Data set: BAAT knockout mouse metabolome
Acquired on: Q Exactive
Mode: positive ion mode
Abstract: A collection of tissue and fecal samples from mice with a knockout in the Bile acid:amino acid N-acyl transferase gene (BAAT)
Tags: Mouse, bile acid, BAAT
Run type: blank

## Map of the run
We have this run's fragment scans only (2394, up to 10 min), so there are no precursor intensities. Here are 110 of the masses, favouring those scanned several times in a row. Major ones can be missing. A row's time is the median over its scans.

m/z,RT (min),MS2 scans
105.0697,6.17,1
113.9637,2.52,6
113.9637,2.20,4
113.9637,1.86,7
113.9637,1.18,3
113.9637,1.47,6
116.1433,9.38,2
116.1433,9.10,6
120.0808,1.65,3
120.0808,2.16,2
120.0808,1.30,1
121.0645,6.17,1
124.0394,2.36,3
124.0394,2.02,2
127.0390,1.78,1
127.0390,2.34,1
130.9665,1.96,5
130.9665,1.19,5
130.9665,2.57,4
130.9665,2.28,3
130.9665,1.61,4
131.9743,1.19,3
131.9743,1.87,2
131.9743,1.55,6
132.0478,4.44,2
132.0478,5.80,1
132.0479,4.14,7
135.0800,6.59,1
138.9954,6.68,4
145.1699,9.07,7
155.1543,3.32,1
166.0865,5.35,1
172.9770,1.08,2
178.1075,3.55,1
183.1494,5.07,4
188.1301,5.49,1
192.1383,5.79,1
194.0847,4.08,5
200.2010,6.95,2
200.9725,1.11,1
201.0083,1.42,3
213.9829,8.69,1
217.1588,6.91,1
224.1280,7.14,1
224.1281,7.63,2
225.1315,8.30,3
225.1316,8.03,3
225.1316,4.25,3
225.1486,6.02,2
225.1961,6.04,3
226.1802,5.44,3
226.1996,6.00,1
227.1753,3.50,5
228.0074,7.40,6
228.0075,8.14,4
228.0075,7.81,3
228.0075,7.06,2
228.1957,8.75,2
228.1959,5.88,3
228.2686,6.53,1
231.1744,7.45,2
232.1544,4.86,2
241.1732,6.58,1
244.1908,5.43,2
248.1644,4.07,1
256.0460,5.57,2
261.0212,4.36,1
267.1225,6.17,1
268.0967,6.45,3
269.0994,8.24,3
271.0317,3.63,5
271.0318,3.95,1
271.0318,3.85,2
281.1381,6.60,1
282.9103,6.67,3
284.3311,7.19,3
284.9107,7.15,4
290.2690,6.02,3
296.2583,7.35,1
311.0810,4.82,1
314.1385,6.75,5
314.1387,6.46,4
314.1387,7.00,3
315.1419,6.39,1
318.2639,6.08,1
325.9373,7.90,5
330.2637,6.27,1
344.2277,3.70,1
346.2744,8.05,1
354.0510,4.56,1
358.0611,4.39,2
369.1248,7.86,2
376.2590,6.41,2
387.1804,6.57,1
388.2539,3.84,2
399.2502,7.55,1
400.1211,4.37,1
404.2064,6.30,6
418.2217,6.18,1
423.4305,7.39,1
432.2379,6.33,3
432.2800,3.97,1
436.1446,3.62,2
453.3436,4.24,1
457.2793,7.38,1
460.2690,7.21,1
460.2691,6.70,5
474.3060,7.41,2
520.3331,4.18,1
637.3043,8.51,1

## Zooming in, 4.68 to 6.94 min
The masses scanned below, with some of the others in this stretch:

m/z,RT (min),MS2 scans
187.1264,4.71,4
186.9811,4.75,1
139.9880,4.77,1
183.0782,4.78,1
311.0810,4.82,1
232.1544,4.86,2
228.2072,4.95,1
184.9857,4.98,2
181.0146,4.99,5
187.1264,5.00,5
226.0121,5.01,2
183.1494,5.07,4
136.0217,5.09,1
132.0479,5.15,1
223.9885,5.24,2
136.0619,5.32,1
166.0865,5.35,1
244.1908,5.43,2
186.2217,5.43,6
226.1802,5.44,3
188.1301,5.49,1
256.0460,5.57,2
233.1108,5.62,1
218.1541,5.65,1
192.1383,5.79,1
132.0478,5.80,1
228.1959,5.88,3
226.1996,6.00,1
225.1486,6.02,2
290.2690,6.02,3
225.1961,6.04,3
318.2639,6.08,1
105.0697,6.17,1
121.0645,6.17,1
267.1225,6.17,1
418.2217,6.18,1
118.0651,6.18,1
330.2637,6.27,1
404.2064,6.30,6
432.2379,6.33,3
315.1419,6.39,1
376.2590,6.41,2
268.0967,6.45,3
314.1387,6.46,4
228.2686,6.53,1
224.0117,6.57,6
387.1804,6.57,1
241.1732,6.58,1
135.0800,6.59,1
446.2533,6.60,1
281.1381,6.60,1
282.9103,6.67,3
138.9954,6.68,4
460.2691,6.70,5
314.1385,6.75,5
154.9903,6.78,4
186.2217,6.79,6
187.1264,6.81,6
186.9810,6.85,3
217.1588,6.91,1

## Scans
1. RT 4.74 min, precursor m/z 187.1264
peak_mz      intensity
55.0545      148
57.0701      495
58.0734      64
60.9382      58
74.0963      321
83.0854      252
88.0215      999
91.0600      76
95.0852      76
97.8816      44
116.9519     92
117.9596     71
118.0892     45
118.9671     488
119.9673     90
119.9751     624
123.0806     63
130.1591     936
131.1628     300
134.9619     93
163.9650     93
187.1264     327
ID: The ion is C9H19N2S+. This scan alone may not settle the call.

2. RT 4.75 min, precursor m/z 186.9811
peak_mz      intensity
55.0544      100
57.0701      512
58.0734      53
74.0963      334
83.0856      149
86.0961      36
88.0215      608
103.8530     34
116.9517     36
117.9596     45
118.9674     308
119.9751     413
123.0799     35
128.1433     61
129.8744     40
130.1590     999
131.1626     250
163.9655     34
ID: Reads as inorganic or metal-containing ion. This scan alone may not settle the call. Confidence 0.78.

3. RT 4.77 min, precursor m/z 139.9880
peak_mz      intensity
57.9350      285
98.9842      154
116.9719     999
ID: Reads as inorganic or metal-containing ion. Confidence 0.80.

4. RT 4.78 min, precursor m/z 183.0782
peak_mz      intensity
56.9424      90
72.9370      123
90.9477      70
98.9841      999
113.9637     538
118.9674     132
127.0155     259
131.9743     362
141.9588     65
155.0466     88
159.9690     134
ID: The ion is C6H16O4P+. This scan alone may not settle the call. Much of the strong signal is not assigned to this ion.

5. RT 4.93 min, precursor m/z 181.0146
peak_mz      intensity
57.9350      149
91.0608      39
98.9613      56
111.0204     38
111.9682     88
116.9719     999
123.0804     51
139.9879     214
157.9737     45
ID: Reads as inorganic or metal-containing ion. Confidence 0.80.

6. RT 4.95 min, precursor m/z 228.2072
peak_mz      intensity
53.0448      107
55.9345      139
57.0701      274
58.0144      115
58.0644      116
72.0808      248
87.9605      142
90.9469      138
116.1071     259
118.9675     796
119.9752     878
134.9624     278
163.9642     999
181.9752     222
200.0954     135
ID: Low-mass fragments fit 116.1071 C6H14NO+, 72.0808 C4H10N+, 57.0701 C4H9+. No formula scored well. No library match.

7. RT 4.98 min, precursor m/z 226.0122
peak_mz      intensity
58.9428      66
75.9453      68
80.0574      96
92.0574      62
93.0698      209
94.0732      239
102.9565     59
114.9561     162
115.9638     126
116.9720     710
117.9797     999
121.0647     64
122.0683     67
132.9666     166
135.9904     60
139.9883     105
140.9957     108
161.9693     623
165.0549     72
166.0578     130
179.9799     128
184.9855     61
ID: Reads as inorganic or metal-containing ion. Confidence 0.80.

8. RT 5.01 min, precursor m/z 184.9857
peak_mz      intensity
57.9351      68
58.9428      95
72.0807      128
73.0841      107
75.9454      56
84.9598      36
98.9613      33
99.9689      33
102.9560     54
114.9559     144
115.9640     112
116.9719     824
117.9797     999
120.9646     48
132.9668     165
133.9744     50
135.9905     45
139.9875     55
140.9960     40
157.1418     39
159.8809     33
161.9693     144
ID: Reads as inorganic or metal-containing ion. Confidence 0.80.

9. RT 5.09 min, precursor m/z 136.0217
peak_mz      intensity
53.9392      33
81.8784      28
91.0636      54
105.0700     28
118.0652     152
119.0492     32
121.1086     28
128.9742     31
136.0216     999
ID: Tentative composition C7H6NS+. This scan alone may not settle the call.

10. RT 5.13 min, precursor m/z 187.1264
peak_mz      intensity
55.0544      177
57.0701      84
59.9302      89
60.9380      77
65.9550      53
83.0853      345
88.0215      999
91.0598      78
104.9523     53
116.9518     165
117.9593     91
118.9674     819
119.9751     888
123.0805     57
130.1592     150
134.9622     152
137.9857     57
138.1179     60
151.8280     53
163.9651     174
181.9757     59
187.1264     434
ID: Tentative composition C9H19N2S+. This spectrum alone may not be enough to confirm it.

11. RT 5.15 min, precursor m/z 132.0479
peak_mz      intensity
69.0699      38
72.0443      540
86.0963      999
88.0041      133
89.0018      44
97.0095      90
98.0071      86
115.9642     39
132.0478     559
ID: The ion is C5H10NOS+. May be an in-source fragment. Much of the strong signal is not assigned to this ion.

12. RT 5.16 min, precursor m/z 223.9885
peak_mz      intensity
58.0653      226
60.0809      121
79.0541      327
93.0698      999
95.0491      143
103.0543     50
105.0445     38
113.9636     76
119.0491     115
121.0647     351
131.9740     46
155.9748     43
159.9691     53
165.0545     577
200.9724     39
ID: Reads as inorganic or metal-containing ion. This scan alone may not settle the call. Confidence 0.78.

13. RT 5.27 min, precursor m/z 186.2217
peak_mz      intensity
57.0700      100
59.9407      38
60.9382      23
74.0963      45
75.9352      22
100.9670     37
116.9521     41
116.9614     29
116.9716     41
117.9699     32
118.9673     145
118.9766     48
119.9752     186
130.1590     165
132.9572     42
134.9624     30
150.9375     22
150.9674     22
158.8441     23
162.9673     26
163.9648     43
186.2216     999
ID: The ion is C12H28N+.

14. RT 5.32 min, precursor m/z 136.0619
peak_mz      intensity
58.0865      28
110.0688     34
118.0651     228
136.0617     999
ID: Tentative composition C5H6N5+.

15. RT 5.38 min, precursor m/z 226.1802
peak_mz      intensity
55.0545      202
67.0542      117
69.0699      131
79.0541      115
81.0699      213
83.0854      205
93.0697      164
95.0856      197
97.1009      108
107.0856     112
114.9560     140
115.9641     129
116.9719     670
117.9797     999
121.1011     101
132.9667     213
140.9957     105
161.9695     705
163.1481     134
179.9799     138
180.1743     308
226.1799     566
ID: Tentative composition C13H24NO2+. Much of the strong signal is not assigned to this ion.

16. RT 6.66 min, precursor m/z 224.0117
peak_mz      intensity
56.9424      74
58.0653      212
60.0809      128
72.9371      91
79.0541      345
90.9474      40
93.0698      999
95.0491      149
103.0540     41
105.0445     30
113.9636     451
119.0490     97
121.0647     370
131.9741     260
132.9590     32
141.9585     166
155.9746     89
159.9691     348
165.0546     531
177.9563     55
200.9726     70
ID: No formula scored well. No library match.

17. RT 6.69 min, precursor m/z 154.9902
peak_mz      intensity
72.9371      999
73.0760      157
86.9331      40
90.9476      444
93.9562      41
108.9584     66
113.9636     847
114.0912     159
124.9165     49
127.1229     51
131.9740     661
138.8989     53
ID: Reads as inorganic or metal-containing ion. Confidence 0.80.

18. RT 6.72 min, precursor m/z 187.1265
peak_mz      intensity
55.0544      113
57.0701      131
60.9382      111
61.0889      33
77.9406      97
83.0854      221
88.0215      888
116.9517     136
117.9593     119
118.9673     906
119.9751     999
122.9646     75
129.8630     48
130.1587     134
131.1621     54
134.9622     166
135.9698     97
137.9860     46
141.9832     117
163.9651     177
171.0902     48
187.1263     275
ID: Tentative composition C9H19N2S+. This spectrum alone may not be enough to confirm it. Much of the strong signal is not assigned to this ion.

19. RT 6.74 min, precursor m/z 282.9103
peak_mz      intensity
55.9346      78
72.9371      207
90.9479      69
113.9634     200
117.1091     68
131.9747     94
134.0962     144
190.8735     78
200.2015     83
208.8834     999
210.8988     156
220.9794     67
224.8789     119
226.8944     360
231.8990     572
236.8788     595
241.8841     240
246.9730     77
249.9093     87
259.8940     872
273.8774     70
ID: Reads as inorganic or metal-containing ion. Confidence 0.80.

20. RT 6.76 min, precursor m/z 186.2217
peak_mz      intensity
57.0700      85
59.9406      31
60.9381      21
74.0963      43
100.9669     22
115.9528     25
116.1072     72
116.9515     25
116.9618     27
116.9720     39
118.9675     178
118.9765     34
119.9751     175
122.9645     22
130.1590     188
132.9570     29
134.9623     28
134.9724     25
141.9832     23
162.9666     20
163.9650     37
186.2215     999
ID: The ion is C12H28N+.

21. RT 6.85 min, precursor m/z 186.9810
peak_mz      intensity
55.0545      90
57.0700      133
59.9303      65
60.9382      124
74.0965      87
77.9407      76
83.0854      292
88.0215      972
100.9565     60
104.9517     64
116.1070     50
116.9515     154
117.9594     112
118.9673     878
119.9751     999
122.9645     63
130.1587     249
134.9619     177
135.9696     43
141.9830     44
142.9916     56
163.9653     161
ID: Reads as inorganic or metal-containing ion. Confidence 0.80.

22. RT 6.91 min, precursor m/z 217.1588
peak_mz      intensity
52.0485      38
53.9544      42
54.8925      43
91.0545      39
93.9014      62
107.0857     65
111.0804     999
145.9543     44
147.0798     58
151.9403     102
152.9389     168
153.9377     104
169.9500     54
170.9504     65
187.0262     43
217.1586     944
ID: [M+H]+ of C15H20O; best candidate, uncertain: alpha-hexylcinnamaldehyde, CCCCCCC(C=O)=Cc1ccccc1. This scan alone may not settle the call. Confidence 0.70.
Ranked candidates for C15H20O [M+H]+:
  alpha-hexylcinnamaldehyde, CCCCCCC(C=O)=Cc1ccccc1: 70%
  5,5,8,8-tetramethyl-6,7-dihydronaphthalene-2-carbaldehyde, CC1(C)CCC(C)(C)c2cc(C=O)ccc21: 5%
  not listed: 25%
Peak assignments:
  107.0857 C8H11+
  111.0804 C7H11O+
  147.0798 C10H11O+
  217.1586 precursor

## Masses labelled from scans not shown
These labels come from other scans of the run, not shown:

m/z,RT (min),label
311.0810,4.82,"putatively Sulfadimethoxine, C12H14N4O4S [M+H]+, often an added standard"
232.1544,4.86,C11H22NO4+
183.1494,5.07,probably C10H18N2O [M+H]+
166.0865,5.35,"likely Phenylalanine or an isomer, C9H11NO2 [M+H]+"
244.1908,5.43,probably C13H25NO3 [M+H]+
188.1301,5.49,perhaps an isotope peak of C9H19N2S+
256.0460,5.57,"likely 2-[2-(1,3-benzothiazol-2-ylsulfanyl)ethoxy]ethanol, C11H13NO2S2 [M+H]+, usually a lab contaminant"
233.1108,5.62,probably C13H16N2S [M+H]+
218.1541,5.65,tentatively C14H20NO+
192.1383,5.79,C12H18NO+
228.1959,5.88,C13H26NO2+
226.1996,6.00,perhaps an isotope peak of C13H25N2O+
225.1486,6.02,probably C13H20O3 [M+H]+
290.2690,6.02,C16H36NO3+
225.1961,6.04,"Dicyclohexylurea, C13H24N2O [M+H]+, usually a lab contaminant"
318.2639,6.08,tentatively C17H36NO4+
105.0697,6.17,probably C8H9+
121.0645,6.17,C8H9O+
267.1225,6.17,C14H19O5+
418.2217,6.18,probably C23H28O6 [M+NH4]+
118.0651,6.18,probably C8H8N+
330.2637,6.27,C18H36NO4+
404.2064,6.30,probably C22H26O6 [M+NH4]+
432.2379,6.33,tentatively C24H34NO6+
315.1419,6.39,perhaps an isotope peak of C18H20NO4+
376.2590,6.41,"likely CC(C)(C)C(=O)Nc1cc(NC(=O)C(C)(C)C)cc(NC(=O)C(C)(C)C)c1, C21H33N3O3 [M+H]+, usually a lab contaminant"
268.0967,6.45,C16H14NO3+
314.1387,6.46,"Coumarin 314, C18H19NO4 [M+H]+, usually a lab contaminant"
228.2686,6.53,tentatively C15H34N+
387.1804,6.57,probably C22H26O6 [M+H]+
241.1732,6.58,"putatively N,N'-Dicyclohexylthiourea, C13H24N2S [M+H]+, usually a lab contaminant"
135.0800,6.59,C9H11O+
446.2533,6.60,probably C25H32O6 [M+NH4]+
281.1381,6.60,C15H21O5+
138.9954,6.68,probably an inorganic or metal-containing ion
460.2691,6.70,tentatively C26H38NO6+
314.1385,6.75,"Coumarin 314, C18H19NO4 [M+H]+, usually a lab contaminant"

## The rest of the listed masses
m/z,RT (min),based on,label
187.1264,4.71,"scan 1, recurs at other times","probably C9H19N2S+ (perhaps background, or a peak's tail)"
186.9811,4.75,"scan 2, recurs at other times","probably an inorganic or metal-containing ion (perhaps background, or a peak's tail)"
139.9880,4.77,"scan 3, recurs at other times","probably an inorganic or metal-containing ion (perhaps background, or a peak's tail)"
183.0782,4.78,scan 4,probably C6H16O4P+ (the spectrum may be mixed)
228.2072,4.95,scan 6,not assigned
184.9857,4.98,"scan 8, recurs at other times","probably an inorganic or metal-containing ion (perhaps background, or a peak's tail)"
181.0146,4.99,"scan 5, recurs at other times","probably an inorganic or metal-containing ion (perhaps background, or a peak's tail)"
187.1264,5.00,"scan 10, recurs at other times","tentatively C9H19N2S+ (perhaps background, or a peak's tail)"
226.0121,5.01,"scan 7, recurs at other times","probably an inorganic or metal-containing ion (perhaps background, or a peak's tail)"
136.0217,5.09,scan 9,tentatively C7H6NS+
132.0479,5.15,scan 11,probably C5H10NOS+ (the spectrum may be mixed)
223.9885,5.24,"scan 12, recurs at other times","probably an inorganic or metal-containing ion (perhaps background, or a peak's tail)"
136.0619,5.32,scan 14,tentatively C5H6N5+
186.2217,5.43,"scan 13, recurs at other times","probably C12H28N+ (perhaps background, or a peak's tail)"
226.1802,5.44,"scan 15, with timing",probably [M+H-H2O]+ of the molecule that gives 244.1908 (C13H25NO3)
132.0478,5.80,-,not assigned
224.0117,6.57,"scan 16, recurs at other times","not assigned (perhaps background, or a peak's tail)"
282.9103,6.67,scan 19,probably an inorganic or metal-containing ion
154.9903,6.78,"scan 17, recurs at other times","probably an inorganic or metal-containing ion (perhaps background, or a peak's tail)"
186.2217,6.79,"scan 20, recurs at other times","probably C12H28N+ (perhaps background, or a peak's tail)"
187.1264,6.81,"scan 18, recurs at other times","tentatively C9H19N2S+ (the spectrum may be mixed) (perhaps background, or a peak's tail)"
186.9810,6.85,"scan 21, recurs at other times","probably an inorganic or metal-containing ion (perhaps background, or a peak's tail)"
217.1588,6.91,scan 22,"tentatively alpha-hexylcinnamaldehyde, C15H20O [M+H]+"

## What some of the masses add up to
- At 5.43 min, 2 masses probably come from one molecule, C13H25NO3: 244.1908 [M+H]+ and 226.1802 [M+H-H2O]+.